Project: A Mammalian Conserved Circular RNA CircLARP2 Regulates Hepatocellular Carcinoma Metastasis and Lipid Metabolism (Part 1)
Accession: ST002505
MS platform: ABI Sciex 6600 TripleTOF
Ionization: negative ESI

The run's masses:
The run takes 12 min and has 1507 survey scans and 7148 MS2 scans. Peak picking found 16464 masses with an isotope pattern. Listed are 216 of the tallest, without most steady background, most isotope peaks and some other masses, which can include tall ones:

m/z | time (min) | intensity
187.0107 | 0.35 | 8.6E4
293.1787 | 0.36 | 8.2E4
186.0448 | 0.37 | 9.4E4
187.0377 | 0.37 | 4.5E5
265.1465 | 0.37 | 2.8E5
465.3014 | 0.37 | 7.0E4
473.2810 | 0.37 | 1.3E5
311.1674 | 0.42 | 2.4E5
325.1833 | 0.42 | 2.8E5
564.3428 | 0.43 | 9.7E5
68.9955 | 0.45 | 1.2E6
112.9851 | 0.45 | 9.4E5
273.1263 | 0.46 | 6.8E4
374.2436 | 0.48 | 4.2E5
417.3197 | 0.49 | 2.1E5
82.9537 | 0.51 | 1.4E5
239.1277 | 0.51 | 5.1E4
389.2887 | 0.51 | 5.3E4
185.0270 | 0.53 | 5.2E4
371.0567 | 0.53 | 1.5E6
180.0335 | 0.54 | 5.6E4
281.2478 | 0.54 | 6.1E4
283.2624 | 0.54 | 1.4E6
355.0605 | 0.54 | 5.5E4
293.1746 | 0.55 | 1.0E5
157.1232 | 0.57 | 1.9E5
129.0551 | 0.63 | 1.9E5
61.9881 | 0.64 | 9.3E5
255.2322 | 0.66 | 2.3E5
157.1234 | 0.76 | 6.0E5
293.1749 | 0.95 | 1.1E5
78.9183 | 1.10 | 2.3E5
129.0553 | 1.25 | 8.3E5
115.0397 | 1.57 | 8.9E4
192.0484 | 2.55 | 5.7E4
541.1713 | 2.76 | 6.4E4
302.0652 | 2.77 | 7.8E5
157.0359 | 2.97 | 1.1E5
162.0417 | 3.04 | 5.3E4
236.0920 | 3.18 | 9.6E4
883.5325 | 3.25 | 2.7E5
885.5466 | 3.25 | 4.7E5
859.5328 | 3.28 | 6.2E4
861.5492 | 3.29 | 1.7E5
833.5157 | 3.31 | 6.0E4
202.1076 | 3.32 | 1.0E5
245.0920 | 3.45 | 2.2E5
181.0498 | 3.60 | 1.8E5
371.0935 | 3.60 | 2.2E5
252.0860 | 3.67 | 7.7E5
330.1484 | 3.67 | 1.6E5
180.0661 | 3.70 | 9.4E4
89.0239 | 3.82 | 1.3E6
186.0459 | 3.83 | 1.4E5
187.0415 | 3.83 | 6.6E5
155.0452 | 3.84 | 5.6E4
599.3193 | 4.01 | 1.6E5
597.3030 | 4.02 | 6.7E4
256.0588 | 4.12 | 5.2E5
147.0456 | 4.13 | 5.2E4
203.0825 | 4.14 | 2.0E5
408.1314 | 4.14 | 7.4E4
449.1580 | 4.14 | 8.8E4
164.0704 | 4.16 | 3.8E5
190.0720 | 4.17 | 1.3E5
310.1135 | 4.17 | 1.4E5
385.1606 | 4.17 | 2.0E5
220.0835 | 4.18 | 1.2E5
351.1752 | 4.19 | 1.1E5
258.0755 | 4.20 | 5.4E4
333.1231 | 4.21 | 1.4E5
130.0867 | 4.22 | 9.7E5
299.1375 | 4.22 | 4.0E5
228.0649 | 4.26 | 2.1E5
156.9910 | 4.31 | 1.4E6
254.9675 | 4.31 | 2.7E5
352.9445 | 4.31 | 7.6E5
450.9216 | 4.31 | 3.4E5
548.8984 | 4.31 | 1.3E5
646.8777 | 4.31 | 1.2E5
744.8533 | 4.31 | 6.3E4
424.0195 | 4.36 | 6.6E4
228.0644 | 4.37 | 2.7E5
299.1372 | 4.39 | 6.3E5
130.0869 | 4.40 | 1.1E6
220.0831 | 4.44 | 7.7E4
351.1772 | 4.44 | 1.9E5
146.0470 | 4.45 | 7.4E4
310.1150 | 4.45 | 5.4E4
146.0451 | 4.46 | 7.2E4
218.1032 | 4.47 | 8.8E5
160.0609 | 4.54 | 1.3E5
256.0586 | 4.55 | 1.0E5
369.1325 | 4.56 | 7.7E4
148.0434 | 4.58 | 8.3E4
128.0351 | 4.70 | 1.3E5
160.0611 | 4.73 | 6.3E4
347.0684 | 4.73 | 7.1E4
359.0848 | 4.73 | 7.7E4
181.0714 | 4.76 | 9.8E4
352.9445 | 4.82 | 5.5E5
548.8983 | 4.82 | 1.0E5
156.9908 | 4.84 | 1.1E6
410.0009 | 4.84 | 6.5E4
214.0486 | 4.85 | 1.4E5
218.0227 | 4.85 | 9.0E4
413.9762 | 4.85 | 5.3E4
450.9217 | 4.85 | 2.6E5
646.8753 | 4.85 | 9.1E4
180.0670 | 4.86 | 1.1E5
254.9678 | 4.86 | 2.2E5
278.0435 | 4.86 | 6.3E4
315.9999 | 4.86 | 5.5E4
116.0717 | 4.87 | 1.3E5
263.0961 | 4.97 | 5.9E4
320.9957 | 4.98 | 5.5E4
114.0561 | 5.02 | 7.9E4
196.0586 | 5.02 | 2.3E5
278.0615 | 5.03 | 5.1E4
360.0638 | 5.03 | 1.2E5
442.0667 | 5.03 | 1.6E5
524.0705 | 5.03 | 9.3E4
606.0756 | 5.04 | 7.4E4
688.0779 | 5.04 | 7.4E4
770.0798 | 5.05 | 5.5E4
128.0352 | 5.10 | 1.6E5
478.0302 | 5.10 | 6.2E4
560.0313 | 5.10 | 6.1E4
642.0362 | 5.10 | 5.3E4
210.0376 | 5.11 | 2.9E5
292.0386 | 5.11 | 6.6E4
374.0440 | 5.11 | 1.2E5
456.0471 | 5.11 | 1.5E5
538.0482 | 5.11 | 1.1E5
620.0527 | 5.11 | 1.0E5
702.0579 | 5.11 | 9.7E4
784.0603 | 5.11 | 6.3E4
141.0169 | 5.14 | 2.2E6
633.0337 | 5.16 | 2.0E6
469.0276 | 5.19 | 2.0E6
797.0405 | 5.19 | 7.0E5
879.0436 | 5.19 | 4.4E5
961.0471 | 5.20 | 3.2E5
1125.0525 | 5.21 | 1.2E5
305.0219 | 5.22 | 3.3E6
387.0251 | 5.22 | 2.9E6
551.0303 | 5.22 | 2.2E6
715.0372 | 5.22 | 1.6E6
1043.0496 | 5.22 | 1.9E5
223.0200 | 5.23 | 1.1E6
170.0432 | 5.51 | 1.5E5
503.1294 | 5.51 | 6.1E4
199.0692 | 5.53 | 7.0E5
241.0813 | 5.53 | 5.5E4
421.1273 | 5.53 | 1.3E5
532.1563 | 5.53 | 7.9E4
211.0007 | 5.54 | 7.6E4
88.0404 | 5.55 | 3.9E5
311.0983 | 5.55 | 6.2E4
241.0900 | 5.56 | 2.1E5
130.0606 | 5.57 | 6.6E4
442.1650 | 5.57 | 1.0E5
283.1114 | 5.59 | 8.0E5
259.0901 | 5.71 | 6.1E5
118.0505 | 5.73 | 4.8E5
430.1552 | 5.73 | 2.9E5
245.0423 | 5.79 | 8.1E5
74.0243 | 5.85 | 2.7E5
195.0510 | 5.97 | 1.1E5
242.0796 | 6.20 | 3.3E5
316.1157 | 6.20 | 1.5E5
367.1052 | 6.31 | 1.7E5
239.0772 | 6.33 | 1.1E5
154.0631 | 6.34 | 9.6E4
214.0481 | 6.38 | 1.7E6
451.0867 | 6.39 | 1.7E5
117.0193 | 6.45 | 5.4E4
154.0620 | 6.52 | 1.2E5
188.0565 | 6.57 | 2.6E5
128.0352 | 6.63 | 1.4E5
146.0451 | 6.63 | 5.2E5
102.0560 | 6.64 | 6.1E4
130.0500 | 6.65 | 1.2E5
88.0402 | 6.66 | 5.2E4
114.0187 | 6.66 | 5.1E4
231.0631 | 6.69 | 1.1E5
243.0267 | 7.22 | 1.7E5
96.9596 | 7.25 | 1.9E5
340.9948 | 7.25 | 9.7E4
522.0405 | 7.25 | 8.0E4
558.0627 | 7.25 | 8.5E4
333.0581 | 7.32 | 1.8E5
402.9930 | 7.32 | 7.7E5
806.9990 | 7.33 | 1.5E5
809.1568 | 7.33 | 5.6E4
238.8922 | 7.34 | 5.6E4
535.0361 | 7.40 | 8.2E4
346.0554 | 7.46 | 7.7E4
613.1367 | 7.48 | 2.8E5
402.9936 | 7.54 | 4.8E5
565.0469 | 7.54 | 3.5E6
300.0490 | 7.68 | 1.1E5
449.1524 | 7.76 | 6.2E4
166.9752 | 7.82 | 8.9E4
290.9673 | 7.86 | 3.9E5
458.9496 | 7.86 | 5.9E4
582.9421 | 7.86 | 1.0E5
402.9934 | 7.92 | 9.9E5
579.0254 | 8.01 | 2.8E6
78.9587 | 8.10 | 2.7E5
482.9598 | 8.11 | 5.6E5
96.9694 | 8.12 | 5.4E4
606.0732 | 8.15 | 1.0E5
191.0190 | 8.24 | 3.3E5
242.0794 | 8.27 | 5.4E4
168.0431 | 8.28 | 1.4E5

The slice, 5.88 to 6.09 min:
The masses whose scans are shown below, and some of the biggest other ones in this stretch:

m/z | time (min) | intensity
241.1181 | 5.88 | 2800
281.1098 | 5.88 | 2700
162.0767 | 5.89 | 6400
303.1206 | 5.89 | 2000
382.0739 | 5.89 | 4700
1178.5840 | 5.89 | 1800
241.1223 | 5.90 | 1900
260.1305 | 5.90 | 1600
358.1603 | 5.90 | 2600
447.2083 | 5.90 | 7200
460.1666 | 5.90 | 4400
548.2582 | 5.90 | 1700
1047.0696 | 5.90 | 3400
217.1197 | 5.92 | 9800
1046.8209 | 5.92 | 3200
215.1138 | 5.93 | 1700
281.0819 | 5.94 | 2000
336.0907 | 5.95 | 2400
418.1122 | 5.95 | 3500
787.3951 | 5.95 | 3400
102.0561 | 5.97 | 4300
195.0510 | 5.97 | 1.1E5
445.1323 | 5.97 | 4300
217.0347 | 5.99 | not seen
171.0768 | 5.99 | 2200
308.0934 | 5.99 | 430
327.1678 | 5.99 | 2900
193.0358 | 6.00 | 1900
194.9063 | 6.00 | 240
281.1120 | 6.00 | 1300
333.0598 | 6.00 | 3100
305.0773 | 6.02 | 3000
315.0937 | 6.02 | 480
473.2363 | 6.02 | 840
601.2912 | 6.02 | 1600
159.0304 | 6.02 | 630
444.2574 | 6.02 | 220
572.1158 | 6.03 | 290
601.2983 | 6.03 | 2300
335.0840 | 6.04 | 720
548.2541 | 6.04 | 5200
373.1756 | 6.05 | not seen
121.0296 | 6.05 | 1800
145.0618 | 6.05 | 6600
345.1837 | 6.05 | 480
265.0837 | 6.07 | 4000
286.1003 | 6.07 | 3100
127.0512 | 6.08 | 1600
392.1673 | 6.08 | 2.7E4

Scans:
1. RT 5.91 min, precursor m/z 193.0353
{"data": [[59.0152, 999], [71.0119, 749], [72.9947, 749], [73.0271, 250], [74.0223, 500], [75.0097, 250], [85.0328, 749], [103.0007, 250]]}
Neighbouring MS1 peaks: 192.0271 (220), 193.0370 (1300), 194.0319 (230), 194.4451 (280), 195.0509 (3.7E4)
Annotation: Ion formula C6H9O7-; adduct and structure open. This scan alone may not settle the call. Some main peaks are unassigned, so the spectrum may be mixed.

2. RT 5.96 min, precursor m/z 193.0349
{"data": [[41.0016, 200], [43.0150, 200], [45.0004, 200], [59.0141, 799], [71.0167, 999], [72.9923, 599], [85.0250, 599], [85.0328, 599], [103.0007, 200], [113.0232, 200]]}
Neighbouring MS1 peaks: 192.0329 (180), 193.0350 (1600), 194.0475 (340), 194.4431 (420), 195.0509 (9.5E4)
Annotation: Ion formula C6H9O7-; adduct and structure open. This scan alone may not settle the call. Some main peaks are unassigned, so the spectrum may be mixed.

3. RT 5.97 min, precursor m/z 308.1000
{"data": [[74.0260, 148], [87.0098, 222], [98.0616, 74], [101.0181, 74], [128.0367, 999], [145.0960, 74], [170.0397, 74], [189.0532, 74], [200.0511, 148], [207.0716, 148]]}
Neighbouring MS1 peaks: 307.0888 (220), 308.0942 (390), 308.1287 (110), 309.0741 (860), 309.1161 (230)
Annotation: C11H18NO9-; most likely C11H19NO9 as [M-H]-. No structure assigned. This scan alone may not settle the call.
Assigned peaks: 74.0260 = C2H4NO2- | 87.0098 = C3H3O3- | 98.0616 = C5H8NO- | 128.0367 = C5H6NO3-

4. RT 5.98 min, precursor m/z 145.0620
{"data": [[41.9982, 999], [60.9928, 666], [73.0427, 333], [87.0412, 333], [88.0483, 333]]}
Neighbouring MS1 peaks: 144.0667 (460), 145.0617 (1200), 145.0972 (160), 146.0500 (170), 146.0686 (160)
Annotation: Ion formula C5H9N2O3-; adduct and structure open.
Candidates for C5H10N2O3 [M-H]-, with the chance of each: Glycyl-Alanine, CC(NC(=O)CN)C(=O)O: 14% | 2-acetamido-3-hydroxypropanamide, CC(=O)NC(CO)C(N)=O: 4% | not listed: 82%
Assigned peaks: 41.9982 = CNO- | 60.9928 = CHO3- loss of C4H8N2

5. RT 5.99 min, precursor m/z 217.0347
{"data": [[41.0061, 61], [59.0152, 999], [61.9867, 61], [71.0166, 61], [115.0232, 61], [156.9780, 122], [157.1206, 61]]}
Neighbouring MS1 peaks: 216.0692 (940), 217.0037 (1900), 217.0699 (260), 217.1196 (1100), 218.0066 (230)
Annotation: Ion formula probably C6H10NaO7-. This ion alone may not settle the call.
Assigned peaks: 59.0152 = C2H3O2-

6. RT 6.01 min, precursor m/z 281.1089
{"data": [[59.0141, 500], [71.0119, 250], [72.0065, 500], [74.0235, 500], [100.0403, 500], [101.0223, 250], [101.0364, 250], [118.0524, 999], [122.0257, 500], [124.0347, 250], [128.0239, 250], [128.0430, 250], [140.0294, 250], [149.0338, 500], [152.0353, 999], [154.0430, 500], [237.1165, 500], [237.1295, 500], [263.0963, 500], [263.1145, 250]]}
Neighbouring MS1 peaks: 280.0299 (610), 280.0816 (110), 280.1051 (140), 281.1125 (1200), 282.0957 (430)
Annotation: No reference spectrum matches. Candidate ion formulas, none certain: C12H17N4O2S-, score 0.29. Losses from the precursor: H2O to 263.0963. Fragments with one fitting formula: 74.0235 C2H4NO2-, 59.0141 C2H3O2-. Commonly read as 74.0235 (glycinate), though other structures fit.

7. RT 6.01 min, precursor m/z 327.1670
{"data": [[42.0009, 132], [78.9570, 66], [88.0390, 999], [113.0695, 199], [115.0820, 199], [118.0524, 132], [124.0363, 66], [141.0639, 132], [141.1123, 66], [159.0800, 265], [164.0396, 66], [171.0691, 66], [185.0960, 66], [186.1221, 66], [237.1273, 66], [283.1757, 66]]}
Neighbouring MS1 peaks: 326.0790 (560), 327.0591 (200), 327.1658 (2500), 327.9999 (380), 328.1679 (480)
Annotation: C14H23N4O5-; most likely C14H24N4O5 as [M-H]-. No structure assigned.
Assigned peaks: 118.0524 = C4H8NO3- | 283.1757 = C13H23N4O3- loss of CO2

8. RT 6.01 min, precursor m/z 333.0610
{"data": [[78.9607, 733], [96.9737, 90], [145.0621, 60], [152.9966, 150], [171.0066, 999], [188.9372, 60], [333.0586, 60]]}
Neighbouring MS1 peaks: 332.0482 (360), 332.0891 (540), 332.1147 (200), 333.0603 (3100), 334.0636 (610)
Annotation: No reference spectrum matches. No formula scored well. Losses from the precursor: C6H10O5 to 171.0066, C6H12O6 to 152.9966.

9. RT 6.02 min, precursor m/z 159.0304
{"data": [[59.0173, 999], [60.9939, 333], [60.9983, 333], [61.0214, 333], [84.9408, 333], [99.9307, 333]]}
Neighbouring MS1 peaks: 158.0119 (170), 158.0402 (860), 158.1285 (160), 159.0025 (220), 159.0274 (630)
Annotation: Ion formula probably C6H7O5-. Some main peaks are unassigned, so the spectrum may be mixed.

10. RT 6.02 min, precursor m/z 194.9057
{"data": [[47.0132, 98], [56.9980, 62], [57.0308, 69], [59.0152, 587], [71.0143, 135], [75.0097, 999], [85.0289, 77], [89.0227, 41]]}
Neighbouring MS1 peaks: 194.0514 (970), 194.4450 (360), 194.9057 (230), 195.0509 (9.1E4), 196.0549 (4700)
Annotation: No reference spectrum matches. No formula scored well. The spectrum may be mixed.

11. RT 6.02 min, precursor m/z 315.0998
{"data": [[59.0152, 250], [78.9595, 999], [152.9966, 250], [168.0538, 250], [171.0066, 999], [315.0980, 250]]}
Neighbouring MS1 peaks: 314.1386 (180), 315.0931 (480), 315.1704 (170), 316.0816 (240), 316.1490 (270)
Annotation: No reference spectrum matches. Candidate ion formulas, none certain: C14H20O6P-, score 0.61. Top candidate: [M-H]- of C14H21O6P. If C14H20O6P-: assigned ions: 171.0066 C3H8O6P-, 152.9966 C3H6O5P-, 78.9595 O3P-, 59.0152 C2H3O2-.

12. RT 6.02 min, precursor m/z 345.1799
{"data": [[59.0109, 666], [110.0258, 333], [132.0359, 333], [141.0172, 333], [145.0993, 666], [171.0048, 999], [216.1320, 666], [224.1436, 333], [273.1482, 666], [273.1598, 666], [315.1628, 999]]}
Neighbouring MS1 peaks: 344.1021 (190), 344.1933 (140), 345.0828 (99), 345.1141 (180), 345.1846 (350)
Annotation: Ion formula probably C14H25N4O6-. This ion alone may not settle the call.
Assigned peaks: 110.0258 = C5H4NO2- | 145.0993 = C6H13N2O2- | 171.0048 = C5H3N2O5- | 273.1482 = C12H21N2O5- loss of C2H4N2O

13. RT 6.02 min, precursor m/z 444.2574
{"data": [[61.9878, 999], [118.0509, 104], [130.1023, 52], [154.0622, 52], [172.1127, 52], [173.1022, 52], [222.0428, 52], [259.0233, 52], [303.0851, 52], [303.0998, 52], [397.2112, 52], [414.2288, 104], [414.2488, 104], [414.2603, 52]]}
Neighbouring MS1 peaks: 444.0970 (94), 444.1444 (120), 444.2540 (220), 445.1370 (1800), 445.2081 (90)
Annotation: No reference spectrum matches. No formula scored well. Fragments with one fitting formula: 118.0509 C4H8NO3-. The spectrum may be mixed.

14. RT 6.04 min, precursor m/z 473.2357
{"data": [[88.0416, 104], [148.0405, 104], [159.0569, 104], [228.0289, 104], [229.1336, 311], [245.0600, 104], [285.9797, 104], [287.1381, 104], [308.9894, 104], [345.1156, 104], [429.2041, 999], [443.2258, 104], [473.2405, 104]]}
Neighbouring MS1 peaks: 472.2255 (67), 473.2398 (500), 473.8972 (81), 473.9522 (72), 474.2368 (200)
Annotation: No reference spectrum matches. No formula scored well. Losses from the precursor: CH2O to 443.2258. Fragments with one fitting formula: 88.0416 C3H6NO2-.

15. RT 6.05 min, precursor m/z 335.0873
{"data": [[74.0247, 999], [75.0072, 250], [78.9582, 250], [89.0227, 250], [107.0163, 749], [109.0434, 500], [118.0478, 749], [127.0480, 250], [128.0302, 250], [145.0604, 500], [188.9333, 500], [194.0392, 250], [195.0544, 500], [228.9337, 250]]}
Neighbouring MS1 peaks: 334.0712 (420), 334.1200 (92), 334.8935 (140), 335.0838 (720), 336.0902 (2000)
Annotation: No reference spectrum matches. No formula scored well. Fragments with one fitting formula: 145.0604 C5H9N2O3-, 89.0227 C3H5O3-, 75.0072 C2H3O3-, 74.0247 C2H4NO2-. Commonly read as 89.0227 (lactate), 74.0247 (glycinate), though other structures fit.

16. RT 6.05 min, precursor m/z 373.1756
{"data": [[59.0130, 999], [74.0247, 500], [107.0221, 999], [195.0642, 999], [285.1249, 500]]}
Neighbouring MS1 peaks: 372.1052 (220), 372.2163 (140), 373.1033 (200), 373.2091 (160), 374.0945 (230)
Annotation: C15H25N4O7-; most likely C14H24N4O5 as [M+HCOO]-. No structure assigned. This ion alone may not settle the call.
Assigned peaks: 59.0130 = C2H3O2- | 74.0247 = C2H4NO2-

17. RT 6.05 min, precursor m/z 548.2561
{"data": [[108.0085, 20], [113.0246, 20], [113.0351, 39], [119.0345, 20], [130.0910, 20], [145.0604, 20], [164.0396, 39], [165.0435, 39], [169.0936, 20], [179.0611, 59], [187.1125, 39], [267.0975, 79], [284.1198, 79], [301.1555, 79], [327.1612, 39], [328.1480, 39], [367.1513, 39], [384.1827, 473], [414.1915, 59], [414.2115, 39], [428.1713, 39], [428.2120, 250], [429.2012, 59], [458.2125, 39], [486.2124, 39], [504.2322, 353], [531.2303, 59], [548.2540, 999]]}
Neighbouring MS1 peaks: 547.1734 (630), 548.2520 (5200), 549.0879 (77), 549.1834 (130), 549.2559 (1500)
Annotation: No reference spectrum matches. Candidate ion formulas, none certain: C31H38N3O4S-, score 0.09. Losses from the precursor: NH3 to 531.2303.

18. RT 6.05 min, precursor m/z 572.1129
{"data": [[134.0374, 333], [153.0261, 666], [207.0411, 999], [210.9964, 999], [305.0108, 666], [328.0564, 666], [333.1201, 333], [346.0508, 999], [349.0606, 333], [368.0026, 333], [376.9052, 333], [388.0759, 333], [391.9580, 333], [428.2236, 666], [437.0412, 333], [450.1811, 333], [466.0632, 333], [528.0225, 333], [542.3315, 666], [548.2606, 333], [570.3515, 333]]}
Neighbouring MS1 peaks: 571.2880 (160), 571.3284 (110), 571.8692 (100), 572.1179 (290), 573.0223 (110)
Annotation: C19H23N7O12P-; most likely C19H24N7O12P as [M-H]-. No structure assigned. The spectrum may be mixed.
Candidates for C19H24N7O12P [M-H]-, with the chance of each: Nc1ncnc2c1ncn2C1OC(CO)C(OP(=O)(O)OCC2OC(n3ccc(=O)[nH]c3=O)C(O)C2O)C1O: 44% | Uridylyladenosine, Nc1ncnc2c1ncn2C1OC(COP(=O)(O)OC2C(CO)OC(n3ccc(=O)[nH]c3=O)C2O)C(O)C1O: 9% | Nc1ncnc2c1ncn2C1OC(CO)C(O)C1OP(=O)(O)OCC1OC(n2ccc(=O)[nH]c2=O)C(O)C1O: 9% | not listed: 38%

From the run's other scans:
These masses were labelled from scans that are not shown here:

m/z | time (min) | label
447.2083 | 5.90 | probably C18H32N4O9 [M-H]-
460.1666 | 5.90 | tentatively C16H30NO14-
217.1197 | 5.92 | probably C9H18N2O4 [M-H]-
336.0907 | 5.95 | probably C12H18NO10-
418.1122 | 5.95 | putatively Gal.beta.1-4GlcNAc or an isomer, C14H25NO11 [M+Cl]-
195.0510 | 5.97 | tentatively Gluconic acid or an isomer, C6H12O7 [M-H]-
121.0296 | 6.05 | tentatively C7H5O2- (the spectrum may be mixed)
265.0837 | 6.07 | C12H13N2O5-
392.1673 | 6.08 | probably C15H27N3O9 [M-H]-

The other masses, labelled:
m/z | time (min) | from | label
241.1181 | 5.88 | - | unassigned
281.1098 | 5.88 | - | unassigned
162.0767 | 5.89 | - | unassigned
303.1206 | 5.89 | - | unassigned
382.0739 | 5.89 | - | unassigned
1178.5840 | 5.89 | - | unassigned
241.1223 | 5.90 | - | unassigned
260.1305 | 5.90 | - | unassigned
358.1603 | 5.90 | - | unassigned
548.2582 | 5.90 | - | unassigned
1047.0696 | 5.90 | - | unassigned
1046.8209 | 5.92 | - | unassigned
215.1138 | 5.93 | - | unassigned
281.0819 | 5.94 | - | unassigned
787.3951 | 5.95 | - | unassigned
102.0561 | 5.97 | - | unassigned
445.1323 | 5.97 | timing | probably [M+NO3]- of the molecule that gives 418.1122 (putatively Gal.beta.1-4GlcNAc or an isomer)
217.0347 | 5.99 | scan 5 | tentatively C6H10NaO7- (not in the survey scan, so doubtful)
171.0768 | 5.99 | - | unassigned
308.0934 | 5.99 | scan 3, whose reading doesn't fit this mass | unassigned
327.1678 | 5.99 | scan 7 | probably C14H24N4O5 [M-H]-
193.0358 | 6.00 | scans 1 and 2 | probably C6H9O7- (the spectrum may be mixed)
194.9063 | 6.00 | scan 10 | unassigned
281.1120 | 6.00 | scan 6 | unassigned
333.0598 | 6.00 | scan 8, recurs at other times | unassigned (perhaps background, or a peak's tail)
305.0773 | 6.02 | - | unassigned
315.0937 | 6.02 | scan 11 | unassigned
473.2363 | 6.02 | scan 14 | unassigned
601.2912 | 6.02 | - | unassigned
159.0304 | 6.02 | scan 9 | tentatively C6H7O5- (the spectrum may be mixed)
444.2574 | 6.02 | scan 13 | unassigned
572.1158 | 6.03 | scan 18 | probably C19H24N7O12P [M-H]- (the spectrum may be mixed)
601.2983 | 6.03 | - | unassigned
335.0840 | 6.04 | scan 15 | unassigned
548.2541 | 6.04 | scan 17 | unassigned
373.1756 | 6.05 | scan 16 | probably C14H24N4O5 [M+HCOO]- (not in the survey scan, so doubtful)
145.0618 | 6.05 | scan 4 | C5H9N2O3-
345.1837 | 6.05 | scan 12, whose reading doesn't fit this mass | unassigned
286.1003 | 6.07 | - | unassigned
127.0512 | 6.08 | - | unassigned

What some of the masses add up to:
- At 5.95 min, 2 masses probably come from one molecule, putatively Gal.beta.1-4GlcNAc or an isomer (C14H25NO11): 418.1122 [M+Cl]- and 445.1323 [M+NO3]-.